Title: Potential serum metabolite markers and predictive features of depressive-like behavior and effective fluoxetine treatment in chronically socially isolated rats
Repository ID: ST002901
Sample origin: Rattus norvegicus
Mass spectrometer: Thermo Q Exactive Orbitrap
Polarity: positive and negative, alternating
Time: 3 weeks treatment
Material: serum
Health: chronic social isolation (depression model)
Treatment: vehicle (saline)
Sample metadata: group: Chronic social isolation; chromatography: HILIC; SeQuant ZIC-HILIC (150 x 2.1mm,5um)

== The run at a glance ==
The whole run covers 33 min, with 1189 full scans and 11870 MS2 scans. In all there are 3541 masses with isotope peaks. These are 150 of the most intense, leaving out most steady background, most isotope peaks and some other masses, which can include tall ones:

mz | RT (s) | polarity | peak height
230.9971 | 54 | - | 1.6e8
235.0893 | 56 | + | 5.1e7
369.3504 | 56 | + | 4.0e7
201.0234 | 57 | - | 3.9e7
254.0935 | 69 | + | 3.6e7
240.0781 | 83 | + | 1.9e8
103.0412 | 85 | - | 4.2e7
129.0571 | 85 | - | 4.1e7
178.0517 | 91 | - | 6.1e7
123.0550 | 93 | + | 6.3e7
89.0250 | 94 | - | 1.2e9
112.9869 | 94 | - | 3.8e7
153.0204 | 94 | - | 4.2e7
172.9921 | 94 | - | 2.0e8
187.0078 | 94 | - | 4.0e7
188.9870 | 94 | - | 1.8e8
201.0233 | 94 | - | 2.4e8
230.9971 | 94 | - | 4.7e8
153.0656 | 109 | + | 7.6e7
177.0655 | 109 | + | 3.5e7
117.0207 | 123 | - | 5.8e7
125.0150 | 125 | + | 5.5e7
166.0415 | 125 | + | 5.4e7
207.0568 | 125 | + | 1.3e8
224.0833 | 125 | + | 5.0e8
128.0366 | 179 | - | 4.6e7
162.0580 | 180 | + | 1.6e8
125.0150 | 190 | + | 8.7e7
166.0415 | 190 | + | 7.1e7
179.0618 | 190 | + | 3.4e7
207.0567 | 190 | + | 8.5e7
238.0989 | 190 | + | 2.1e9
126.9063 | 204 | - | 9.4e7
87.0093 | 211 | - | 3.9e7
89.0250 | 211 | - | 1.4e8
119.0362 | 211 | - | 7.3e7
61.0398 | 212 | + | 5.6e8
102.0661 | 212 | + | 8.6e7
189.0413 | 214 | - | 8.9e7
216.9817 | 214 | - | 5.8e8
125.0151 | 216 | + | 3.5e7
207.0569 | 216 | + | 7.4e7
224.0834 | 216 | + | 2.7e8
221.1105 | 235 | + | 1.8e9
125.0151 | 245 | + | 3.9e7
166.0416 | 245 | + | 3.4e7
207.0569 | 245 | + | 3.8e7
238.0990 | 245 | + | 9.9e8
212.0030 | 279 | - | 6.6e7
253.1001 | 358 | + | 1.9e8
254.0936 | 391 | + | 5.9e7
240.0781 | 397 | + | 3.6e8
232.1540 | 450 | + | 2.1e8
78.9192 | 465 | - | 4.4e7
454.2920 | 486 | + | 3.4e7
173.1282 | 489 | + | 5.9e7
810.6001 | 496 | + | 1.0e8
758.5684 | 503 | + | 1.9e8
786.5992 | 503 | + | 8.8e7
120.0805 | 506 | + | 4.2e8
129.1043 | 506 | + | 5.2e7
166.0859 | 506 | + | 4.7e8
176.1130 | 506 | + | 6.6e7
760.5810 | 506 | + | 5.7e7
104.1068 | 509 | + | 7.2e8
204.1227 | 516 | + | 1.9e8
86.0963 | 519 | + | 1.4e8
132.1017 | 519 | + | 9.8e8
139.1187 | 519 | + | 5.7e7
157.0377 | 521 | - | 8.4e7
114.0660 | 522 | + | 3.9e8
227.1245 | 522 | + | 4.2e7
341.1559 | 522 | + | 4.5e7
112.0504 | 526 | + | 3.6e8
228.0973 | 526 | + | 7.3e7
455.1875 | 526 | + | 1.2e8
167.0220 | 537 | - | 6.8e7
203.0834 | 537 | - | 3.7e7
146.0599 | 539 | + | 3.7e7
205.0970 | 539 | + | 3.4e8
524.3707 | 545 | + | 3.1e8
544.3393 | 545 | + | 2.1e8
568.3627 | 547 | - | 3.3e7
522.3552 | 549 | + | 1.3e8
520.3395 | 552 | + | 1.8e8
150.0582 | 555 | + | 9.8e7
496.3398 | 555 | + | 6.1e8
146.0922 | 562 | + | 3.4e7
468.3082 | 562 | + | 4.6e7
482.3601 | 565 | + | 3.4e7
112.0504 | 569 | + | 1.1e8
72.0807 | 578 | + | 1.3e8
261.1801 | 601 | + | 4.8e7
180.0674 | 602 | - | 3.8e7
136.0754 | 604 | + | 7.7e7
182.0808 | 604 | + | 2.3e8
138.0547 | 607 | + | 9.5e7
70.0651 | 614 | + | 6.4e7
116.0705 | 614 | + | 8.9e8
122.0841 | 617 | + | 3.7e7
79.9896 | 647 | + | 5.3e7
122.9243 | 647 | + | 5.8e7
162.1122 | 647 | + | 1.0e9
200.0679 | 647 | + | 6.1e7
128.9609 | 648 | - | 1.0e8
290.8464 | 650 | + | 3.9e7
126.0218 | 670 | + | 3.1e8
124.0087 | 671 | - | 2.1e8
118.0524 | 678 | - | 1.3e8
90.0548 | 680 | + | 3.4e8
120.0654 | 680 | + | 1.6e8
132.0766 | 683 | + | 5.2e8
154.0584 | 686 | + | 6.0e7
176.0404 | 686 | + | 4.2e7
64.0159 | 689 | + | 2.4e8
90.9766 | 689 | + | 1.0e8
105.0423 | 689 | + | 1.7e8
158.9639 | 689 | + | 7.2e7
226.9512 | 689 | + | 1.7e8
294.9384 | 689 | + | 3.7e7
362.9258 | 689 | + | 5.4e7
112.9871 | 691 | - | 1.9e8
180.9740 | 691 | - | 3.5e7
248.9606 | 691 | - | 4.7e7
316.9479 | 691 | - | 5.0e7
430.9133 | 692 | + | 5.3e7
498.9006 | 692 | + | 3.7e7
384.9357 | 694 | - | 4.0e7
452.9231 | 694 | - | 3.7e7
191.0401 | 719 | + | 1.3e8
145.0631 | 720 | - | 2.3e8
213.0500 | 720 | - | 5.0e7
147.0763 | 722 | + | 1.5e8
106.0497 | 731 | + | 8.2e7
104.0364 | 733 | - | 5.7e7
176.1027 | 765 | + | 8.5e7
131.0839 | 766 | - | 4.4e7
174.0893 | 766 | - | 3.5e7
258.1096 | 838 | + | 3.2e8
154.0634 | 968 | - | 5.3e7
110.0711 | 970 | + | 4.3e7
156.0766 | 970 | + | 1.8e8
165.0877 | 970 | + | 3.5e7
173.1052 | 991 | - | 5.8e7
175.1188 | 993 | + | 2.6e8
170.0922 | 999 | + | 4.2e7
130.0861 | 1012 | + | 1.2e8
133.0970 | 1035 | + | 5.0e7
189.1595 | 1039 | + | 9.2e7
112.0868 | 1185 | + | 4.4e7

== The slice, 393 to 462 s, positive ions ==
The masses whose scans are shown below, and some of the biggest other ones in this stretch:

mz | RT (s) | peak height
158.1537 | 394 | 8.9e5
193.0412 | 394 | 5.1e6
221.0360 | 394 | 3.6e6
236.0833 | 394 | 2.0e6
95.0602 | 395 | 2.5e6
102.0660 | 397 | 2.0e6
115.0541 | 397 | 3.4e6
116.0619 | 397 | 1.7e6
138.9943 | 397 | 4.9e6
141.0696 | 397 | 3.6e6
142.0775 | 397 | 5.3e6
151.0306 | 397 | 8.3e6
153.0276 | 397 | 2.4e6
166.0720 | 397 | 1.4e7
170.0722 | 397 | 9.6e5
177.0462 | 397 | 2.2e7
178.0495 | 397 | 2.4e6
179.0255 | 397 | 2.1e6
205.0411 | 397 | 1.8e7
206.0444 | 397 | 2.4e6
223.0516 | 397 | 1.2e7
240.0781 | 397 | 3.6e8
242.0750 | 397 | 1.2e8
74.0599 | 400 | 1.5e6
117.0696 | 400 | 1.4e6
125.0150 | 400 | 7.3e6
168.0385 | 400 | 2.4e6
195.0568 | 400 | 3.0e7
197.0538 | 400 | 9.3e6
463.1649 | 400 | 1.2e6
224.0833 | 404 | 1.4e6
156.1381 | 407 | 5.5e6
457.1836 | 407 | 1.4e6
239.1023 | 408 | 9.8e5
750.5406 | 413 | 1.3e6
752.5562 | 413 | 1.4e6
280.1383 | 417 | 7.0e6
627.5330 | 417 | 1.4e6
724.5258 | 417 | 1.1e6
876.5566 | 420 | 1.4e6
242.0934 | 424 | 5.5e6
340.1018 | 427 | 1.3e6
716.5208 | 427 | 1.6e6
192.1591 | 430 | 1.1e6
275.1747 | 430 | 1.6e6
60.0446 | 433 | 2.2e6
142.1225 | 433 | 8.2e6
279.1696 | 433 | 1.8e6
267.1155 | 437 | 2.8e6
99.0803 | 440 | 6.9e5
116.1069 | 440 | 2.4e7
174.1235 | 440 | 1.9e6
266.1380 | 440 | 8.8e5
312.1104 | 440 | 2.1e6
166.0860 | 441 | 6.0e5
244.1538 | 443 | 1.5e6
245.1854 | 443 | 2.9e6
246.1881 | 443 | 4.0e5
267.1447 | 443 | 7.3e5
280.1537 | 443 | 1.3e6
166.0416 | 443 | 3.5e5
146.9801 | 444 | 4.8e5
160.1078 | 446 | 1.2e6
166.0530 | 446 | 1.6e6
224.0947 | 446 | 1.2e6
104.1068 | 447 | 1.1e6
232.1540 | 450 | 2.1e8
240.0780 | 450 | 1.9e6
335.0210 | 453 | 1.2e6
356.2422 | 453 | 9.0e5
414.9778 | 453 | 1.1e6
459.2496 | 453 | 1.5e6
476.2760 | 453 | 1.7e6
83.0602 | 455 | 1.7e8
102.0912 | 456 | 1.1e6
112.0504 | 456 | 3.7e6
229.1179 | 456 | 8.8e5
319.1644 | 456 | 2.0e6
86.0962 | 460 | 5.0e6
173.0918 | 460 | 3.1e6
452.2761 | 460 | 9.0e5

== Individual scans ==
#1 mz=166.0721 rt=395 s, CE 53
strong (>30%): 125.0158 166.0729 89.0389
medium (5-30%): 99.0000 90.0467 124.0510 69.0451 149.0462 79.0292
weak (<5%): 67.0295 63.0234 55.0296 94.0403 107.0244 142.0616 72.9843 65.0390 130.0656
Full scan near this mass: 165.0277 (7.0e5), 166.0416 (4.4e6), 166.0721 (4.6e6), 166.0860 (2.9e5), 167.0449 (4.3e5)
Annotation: Ion C6H8N5O+, likely [M+H]+ of C6H7N5O; structure open. Some main peaks are unassigned, so the spectrum may be mixed. The spectrum may be mixed.

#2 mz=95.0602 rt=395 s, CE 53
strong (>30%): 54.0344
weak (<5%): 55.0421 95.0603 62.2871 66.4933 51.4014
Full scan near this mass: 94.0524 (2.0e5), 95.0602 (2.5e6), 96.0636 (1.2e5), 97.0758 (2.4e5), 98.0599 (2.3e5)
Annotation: Composition C5H7N2+; not identified further. Estimated probability 1.00.
Fragment ions: m/z 54.0344 C3H4N+ (loss of C2H3N); m/z 95.0603 C5H7N2+ (precursor)

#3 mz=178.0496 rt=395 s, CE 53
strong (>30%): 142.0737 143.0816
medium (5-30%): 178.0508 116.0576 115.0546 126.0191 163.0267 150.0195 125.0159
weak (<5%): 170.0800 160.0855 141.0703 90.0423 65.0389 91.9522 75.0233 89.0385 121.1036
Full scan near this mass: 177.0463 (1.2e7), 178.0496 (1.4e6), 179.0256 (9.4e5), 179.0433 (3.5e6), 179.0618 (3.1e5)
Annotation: Composition C11H10Cl+; not identified further. The selected precursor is its M+1 isotope peak.

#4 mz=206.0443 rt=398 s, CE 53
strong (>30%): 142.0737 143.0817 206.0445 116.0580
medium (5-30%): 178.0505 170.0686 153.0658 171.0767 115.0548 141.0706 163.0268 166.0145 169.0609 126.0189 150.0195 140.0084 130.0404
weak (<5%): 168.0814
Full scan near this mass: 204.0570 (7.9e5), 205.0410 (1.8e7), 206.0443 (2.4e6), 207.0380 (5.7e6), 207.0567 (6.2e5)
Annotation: Composition C12H10ClO+; not identified further. The selected precursor is its M+1 isotope peak.

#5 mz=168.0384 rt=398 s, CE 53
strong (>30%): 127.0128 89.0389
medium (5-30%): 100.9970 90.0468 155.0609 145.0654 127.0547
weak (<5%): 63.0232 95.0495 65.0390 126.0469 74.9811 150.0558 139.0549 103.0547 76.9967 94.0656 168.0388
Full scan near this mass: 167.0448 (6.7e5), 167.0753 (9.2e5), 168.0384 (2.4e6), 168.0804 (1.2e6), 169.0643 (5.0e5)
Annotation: Composition C9H9ClN+; not identified further. The selected precursor is its M+2 isotope peak.

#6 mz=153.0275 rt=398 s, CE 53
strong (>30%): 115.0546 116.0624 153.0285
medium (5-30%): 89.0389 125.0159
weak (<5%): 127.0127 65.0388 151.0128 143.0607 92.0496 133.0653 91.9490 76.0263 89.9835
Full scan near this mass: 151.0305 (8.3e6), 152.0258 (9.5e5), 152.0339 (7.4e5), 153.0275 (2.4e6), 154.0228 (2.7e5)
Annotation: Composition C9H8Cl+; not identified further. The selected precursor is its M+2 isotope peak. Estimated probability 0.92.

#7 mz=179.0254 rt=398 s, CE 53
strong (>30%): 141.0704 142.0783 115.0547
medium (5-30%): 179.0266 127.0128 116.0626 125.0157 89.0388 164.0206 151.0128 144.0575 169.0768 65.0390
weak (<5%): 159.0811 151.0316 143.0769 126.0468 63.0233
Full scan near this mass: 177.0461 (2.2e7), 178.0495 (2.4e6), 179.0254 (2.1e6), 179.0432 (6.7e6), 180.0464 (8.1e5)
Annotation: Ion formula probably C10H8ClO+. The call may need more than this one scan. Some main peaks are unassigned, so the spectrum may be mixed. The spectrum may be mixed.

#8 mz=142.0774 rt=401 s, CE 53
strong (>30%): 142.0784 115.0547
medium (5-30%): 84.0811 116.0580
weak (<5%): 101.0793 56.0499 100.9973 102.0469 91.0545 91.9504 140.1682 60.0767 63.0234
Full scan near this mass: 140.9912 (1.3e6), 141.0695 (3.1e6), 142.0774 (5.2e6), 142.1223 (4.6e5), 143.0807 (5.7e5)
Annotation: Not annotated.

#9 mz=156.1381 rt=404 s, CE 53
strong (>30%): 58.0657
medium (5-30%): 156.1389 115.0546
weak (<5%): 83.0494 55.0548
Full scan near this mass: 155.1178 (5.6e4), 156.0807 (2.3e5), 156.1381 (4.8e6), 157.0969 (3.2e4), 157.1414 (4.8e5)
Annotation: [M+H]+ of C9H17NO, probably Triacetonamine, CC1(C)CC(=O)CC(C)(C)N1. Estimated probability 0.85.
Fragment ions: m/z 55.0548 C4H7+; m/z 58.0657 C3H8N+ (loss of C6H10O); m/z 83.0494 C5H7O+ (loss of C4H11N); m/z 156.1389 C9H18NO+ (precursor)
Ranked candidates for C9H17NO [M+H]+: 0.85 Triacetonamine, CC1(C)CC(=O)CC(C)(C)N1; 0.15 something else

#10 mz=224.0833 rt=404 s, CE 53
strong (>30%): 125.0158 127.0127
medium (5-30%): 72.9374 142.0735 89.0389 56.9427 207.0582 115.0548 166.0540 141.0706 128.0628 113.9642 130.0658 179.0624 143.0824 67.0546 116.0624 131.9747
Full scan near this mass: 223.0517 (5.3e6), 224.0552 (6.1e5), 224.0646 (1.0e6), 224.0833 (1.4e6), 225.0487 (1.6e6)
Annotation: Tentatively Norketamine, NC1(c2ccccc2Cl)CCCCC1=O (C12H14ClNO, [M+H]+). Estimated probability 0.56. The spectrum may be mixed.
Fragment ions: m/z 67.0546 C5H7+; m/z 89.0389 C7H5+; m/z 115.0548 C9H7+; m/z 125.0158 C7H6Cl+ (loss of C5H9NO); m/z 128.0628 C10H8+•; m/z 130.0658 C9H8N+ (loss of C3H7ClO); m/z 141.0706 C11H9+; m/z 166.0540 C10H11Cl+•; m/z 179.0624 C11H12Cl+ (loss of CH3NO); m/z 207.0582 C12H12ClO+ (loss of NH3)
Ranked candidates for C12H14ClNO [M+H]+: 0.56 Norketamine, NC1(c2ccccc2Cl)CCCCC1=O; 0.44 something else

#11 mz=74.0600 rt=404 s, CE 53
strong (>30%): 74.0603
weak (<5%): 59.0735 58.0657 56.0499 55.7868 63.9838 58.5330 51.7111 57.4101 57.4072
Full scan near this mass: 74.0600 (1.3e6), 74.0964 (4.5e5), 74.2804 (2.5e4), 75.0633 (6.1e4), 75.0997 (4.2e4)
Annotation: Ion C3H8NO+, likely [M+H]+ of C3H7NO; structure open.

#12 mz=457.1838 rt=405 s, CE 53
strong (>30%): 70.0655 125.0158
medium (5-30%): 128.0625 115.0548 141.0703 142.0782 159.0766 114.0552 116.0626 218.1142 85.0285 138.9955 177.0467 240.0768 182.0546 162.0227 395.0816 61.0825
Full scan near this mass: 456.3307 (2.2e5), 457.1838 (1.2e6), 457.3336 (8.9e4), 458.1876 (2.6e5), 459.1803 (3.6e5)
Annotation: Unknown.

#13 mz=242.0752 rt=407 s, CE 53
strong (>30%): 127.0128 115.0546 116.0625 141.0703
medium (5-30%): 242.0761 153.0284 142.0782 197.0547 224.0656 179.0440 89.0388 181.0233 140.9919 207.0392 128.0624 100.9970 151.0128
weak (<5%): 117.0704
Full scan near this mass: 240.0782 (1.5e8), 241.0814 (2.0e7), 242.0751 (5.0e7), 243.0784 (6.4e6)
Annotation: Composition C12H15ClNO2+; not identified further. The selected precursor is its M+2 isotope peak. Estimated probability 0.98.

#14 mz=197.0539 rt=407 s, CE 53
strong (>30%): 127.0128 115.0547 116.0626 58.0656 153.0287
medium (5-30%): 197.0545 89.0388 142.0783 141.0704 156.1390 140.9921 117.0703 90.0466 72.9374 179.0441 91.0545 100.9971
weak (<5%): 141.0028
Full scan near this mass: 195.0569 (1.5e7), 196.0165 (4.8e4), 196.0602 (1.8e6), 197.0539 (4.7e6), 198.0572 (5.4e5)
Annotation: Composition C11H12ClO+; not identified further. The selected precursor is its M+2 isotope peak.

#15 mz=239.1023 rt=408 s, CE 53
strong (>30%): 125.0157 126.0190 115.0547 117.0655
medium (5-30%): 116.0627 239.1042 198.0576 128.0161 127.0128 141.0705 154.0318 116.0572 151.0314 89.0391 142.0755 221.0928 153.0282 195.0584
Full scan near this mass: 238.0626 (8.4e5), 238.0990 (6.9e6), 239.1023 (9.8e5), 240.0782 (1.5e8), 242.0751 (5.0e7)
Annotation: Composition C13H17ClNO+; not identified further. Estimated probability 0.98. Likely class: Benzene and substituted derivatives. The selected precursor is its M+1 isotope peak.

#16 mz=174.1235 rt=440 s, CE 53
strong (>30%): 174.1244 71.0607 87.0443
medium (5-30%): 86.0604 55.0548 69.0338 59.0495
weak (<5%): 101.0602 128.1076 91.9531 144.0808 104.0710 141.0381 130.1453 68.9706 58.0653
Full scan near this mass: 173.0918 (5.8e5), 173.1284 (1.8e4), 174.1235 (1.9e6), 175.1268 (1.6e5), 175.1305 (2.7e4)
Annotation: Ion C7H16N3O2+, likely [M+H]+ of C7H15N3O2; structure open. Estimated probability 0.87.
Fragment ions: m/z 55.0548 C4H7+; m/z 58.0653 C3H8N+; m/z 59.0495 C3H7O+; m/z 69.0338 C4H5O+; m/z 71.0607 C3H7N2+; m/z 86.0604 C4H8NO+ (loss of C3H8N2O); m/z 87.0443 C4H7O2+ (loss of C3H9N3); m/z 101.0602 C5H9O2+ (loss of C2H7N3); m/z 104.0710 C4H10NO2+ (loss of C3H6N2); m/z 174.1244 C7H16N3O2+ (precursor)
Ranked candidates for C7H15N3O2 [M+H]+: 0.13 4-[[amino(dimethylamino)methylidene]amino]butanoic acid, CN(C)C(N)=NCCCC(=O)O; 0.87 something else

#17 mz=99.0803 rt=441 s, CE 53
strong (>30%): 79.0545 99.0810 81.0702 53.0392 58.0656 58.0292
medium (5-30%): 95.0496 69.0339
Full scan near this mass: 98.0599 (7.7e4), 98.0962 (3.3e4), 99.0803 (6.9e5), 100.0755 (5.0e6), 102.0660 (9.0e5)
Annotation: Ion C6H11O+, likely [M+H]+ of C6H10O; structure open.

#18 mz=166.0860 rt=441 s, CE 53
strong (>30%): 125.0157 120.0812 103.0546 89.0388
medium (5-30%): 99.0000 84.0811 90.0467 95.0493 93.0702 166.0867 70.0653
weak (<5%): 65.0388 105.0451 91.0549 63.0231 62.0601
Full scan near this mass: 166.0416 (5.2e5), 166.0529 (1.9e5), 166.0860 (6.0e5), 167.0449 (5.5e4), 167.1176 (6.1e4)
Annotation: Composition C9H12NO2+; not identified further. Estimated probability 1.00. The spectrum may be mixed.
Fragment ions: m/z 65.0388 C5H5+; m/z 70.0653 C4H8N+ (loss of C5H4O2); m/z 84.0811 C5H10N+ (loss of C4H2O2); m/z 89.0388 C7H5+ (loss of C2H7NO2); m/z 93.0702 C7H9+ (loss of C2H3NO2); m/z 95.0493 C6H7O+ (loss of C3H5NO); m/z 103.0546 C8H7+ (loss of CH5NO2); m/z 120.0812 C8H10N+ (loss of CH2O2); m/z 166.0867 C9H12NO2+ (precursor)

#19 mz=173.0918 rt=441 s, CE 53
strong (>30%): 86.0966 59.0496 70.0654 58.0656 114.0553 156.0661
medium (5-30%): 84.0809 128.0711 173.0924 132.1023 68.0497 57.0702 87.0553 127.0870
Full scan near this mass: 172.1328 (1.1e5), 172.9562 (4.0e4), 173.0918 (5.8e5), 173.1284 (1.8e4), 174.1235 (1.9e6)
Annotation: Tentatively prop-2-enyl (2S)-2,4-diamino-4-oxobutanoate, C=CCOC(=O)C(N)CC(N)=O (C7H12N2O3, [M+H]+). Estimated probability 0.54.
Fragment ions: m/z 57.0702 C4H9+; m/z 58.0656 C3H8N+; m/z 59.0496 C3H7O+; m/z 68.0497 C4H6N+; m/z 70.0654 C4H8N+; m/z 84.0809 C5H10N+ (loss of C2H3NO3); m/z 86.0966 C5H12N+ (loss of C2HNO3); m/z 87.0553 C3H7N2O+ (loss of C4H6O2); m/z 114.0553 C5H8NO2+ (loss of C2H5NO); m/z 127.0870 C6H11N2O+ (loss of CH2O2); m/z 128.0711 C6H10NO2+ (loss of CH3NO); m/z 156.0661 C7H10NO3+ (loss of NH3); m/z 173.0924 C7H13N2O3+ (precursor)
Ranked candidates for C7H12N2O3 [M+H]+: 0.54 prop-2-enyl (2S)-2,4-diamino-4-oxobutanoate, C=CCOC(=O)C(N)CC(N)=O; 0.04 4-amino-4-oxo-2-(prop-2-enylamino)butanoic acid, C=CCNC(CC(N)=O)C(=O)O; 0.42 something else

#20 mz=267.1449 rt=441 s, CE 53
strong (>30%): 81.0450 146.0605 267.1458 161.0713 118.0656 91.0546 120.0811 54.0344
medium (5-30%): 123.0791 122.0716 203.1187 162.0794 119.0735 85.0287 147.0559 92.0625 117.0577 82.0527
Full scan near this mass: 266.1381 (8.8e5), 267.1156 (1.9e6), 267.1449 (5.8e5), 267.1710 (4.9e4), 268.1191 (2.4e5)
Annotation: Candidate ion formulas, none certain: C12H19N4O3+ 0.75. If right, neutral C12H18N4O3, [M+H]+. Assuming C12H19N4O3+: fragments: 161.0713 C9H9N2O+, 147.0559 C8H7N2O+, 146.0605 C9H8NO+, 122.0716 C6H8N3+, 120.0811 C8H10N+, 118.0656 C8H8N+, 91.0546 C7H7+, 85.0287 C4H5O2+, 81.0450 C4H5N2+, 54.0344 C3H4N+. The spectrum may be mixed.

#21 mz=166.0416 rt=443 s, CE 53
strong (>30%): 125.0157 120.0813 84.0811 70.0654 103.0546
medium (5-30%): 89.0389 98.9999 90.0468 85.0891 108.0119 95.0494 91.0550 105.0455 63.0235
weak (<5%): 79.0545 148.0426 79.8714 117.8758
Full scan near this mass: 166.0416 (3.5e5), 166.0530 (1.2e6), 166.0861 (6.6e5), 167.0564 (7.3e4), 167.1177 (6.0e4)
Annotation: Ion formula probably C9H9ClN+. The call may need more than this one scan. Estimated probability 0.84. The spectrum may be mixed.
Fragment ions: m/z 63.0235 C5H3+; m/z 79.0545 C6H7+ (loss of C3H2ClN); m/z 89.0389 C7H5+ (loss of C2H4ClN); m/z 90.0468 C7H6+•; m/z 91.0550 C7H7+ (loss of C2H2ClN); m/z 98.9999 C5H4Cl+ (loss of C4H5N); m/z 103.0546 C8H7+ (loss of CH2ClN); m/z 125.0157 C7H6Cl+ (loss of C2H3N)

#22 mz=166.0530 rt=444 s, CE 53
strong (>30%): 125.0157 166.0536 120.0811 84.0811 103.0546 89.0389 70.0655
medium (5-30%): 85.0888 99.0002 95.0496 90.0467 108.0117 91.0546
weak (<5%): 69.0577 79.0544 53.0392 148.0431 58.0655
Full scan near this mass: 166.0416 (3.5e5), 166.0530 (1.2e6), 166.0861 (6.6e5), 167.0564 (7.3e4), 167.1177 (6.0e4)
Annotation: Ion formula probably C5H12NO3S+. The call may need more than this one scan. Some main peaks are unassigned, so the spectrum may be mixed.

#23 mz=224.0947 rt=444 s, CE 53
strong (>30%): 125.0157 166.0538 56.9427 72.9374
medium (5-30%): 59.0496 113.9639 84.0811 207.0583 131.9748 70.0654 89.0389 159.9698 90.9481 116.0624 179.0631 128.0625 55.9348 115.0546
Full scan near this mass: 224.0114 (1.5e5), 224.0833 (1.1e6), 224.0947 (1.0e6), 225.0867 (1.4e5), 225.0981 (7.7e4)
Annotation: Unknown. The spectrum may be mixed.

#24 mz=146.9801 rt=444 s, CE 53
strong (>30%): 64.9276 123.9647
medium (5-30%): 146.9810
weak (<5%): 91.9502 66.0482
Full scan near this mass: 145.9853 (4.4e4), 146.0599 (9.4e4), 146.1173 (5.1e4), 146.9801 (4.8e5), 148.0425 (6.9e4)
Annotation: Likely inorganic or metal-containing ion. Estimated probability 0.65.

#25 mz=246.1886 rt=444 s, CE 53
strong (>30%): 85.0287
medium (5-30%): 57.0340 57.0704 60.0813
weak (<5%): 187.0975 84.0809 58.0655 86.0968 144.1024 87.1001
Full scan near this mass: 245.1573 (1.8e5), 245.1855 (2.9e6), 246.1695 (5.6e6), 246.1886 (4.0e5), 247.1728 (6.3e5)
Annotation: Ion formula probably C12H25N2O3+. The selected precursor is its M+1 isotope peak. Estimated probability 0.81. The spectrum may be mixed.

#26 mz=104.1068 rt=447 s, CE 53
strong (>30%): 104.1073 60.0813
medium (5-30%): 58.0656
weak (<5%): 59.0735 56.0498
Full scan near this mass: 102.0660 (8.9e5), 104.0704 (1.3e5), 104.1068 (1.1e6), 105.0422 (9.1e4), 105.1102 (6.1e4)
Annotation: Tentatively Choline, C[N+](C)(C)CCO or a related isomer (C5H14NO, [M]+). Estimated probability 0.62.
Fragment ions: m/z 58.0656 C3H8N+ (loss of C2H6O); m/z 60.0813 C3H10N+ (loss of C2H4O); m/z 104.1073 C5H14NO+ (precursor)
Ranked candidates for C5H14NO [M]+: 0.47 Choline, C[N+](C)(C)CCO; 0.53 something else

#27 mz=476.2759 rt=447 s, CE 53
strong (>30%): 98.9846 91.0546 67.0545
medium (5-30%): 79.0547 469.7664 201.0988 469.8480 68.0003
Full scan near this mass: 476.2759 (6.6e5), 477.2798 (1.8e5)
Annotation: No annotation.

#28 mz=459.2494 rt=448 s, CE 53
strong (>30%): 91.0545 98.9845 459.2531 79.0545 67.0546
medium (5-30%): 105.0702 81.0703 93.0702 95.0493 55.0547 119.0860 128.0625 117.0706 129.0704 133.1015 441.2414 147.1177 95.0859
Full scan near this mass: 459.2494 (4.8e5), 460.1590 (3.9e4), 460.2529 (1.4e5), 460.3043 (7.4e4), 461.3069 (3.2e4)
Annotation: Candidate ion formulas, none certain: C23H40O7P+ 0.84. If right, neutral C23H39O7P, [M+H]+. Assuming C23H40O7P+: peaks explained: 441.2414 C23H38O6P+, 147.1177 C11H15+, 133.1015 C10H13+, 129.0704 C10H9+, 119.0860 C9H11+, 117.0706 C9H9+, 105.0702 C8H9+, 98.9845 H4O4P+, 95.0859 C7H11+, 95.0493 C6H7O+, 93.0702 C7H9+, 91.0545 C7H7+, 81.0703 C6H9+, 79.0545 C6H7+, 67.0546 C5H7+, 55.0547 C4H7+.

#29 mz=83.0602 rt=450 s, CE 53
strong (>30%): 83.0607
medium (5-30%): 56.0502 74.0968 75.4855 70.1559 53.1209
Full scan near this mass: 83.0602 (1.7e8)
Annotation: Ion C4H7N2+, likely [M+H]+ of C4H6N2; structure open.

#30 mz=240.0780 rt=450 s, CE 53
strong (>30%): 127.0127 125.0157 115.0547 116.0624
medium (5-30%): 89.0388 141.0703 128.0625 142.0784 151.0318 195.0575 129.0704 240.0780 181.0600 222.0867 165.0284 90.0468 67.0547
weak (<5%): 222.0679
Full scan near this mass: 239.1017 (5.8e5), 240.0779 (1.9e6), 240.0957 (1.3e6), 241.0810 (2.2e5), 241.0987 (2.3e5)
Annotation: Composition C12H15ClNO2+; not identified further. Estimated probability 1.00.
Fragment ions: m/z 67.0547 C5H7+; m/z 89.0388 C7H5+; m/z 115.0547 C9H7+; m/z 116.0624 C9H8+•; m/z 125.0157 C7H6Cl+; m/z 128.0625 C10H8+•; m/z 129.0704 C10H9+; m/z 141.0703 C11H9+; m/z 142.0784 C11H10+•; m/z 151.0318 C9H8Cl+ (loss of C3H7NO2); m/z 195.0575 C11H12ClO+ (loss of CH3NO); m/z 222.0679 C12H13ClNO+ (loss of H2O); m/z 240.0780 C12H15ClNO2+ (precursor)

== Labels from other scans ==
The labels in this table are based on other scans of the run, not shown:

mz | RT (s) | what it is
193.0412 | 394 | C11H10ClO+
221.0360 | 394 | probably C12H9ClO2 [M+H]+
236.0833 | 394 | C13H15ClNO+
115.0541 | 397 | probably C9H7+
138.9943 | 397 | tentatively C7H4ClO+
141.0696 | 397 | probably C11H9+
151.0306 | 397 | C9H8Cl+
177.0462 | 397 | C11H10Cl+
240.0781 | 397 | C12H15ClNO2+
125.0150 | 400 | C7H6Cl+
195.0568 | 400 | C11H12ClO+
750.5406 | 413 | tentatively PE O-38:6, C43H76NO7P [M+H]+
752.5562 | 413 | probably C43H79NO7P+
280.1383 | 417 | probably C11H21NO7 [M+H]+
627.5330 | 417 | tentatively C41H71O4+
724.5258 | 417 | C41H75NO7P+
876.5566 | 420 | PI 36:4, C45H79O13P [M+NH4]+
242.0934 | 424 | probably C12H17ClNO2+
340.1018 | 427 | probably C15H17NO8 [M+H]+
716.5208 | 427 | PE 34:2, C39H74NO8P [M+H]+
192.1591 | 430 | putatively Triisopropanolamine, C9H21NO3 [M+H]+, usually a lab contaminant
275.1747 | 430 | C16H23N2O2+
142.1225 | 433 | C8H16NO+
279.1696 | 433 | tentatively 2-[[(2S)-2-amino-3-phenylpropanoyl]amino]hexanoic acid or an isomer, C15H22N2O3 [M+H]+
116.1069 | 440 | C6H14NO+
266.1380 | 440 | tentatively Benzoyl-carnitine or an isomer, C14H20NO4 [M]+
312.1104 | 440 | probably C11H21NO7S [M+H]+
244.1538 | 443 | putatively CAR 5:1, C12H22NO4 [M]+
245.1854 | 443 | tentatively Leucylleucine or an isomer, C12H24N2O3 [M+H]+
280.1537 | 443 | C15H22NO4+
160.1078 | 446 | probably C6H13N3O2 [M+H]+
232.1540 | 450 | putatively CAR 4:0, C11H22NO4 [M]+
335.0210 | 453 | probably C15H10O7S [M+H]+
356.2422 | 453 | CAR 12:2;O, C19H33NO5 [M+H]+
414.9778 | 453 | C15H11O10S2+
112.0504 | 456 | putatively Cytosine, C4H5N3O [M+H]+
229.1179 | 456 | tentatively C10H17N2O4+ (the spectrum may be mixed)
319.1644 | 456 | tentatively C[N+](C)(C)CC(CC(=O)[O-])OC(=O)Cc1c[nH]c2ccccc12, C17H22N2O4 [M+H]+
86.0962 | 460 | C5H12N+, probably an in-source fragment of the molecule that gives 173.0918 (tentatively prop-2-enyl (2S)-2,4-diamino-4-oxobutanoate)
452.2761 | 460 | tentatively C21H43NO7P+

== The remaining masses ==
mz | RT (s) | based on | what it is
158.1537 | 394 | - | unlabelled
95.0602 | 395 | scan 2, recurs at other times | C5H7N2+ (perhaps background, or a peak's tail)
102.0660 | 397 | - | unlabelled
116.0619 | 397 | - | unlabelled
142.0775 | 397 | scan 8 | unlabelled
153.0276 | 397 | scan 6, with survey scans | probably an isotope peak of 151.0306
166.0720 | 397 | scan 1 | probably C6H7N5O [M+H]+ (the spectrum may be mixed)
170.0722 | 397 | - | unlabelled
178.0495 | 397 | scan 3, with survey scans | probably an isotope peak of 177.0462
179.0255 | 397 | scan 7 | tentatively C10H8ClO+ (the spectrum may be mixed)
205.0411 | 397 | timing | probably [M+H-H2O]+ of the molecule that gives 240.0781 (C12H11ClO2)
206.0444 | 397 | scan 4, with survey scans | probably an isotope peak of 205.0411
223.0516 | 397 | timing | probably [M+H]+ of the molecule that gives 240.0781 (C12H11ClO2)
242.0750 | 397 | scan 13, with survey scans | probably an isotope peak of 240.0781
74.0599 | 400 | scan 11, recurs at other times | probably C3H7NO [M+H]+ (perhaps background, or a peak's tail)
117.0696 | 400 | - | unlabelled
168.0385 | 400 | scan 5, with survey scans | probably an isotope peak of 166.0415
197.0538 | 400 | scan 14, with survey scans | probably an isotope peak of 195.0568
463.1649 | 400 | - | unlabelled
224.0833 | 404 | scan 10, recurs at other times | tentatively Norketamine, C12H14ClNO [M+H]+ (the spectrum may be mixed) (perhaps background, or a peak's tail)
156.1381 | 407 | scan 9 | likely Triacetonamine, C9H17NO [M+H]+, usually a lab contaminant
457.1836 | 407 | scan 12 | unlabelled
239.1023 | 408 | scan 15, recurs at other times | perhaps an isotope peak of C13H17ClNO+ (perhaps background, or a peak's tail)
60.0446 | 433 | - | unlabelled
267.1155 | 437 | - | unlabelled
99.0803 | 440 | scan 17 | probably C6H10O [M+H]+
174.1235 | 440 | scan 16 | probably C7H15N3O2 [M+H]+
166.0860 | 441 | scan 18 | C9H12NO2+ (the spectrum may be mixed)
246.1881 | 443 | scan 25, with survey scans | probably an isotope peak of 245.1854
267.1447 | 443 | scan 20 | unlabelled
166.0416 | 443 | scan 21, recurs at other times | tentatively C9H9ClN+ (the spectrum may be mixed) (perhaps background, or a peak's tail)
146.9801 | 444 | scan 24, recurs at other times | probably an inorganic or metal-containing ion (perhaps background, or a peak's tail)
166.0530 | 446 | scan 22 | tentatively C5H12NO3S+ (the spectrum may be mixed)
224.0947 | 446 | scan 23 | unlabelled
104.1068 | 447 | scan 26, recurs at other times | tentatively Choline or an isomer, C5H14NO [M]+ (perhaps background, or a peak's tail)
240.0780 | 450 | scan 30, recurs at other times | C12H15ClNO2+ (perhaps background, or a peak's tail)
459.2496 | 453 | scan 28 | unlabelled
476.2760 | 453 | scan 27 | unlabelled
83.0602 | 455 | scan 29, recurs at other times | probably C4H6N2 [M+H]+ (perhaps background, or a peak's tail)
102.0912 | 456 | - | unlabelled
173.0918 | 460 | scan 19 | tentatively prop-2-enyl (2S)-2,4-diamino-4-oxobutanoate, C7H12N2O3 [M+H]+

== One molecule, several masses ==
- At 397 s, 3 masses probably come from one molecule, C12H11ClO2: 240.0781 [M+NH4]+, 223.0516 [M+H]+ and 205.0411 [M+H-H2O]+.
- At 460 s, 2 masses probably come from one molecule, tentatively prop-2-enyl (2S)-2,4-diamino-4-oxobutanoate (C7H12N2O3): 173.0918 [M+H]+ and 86.0962 fragment.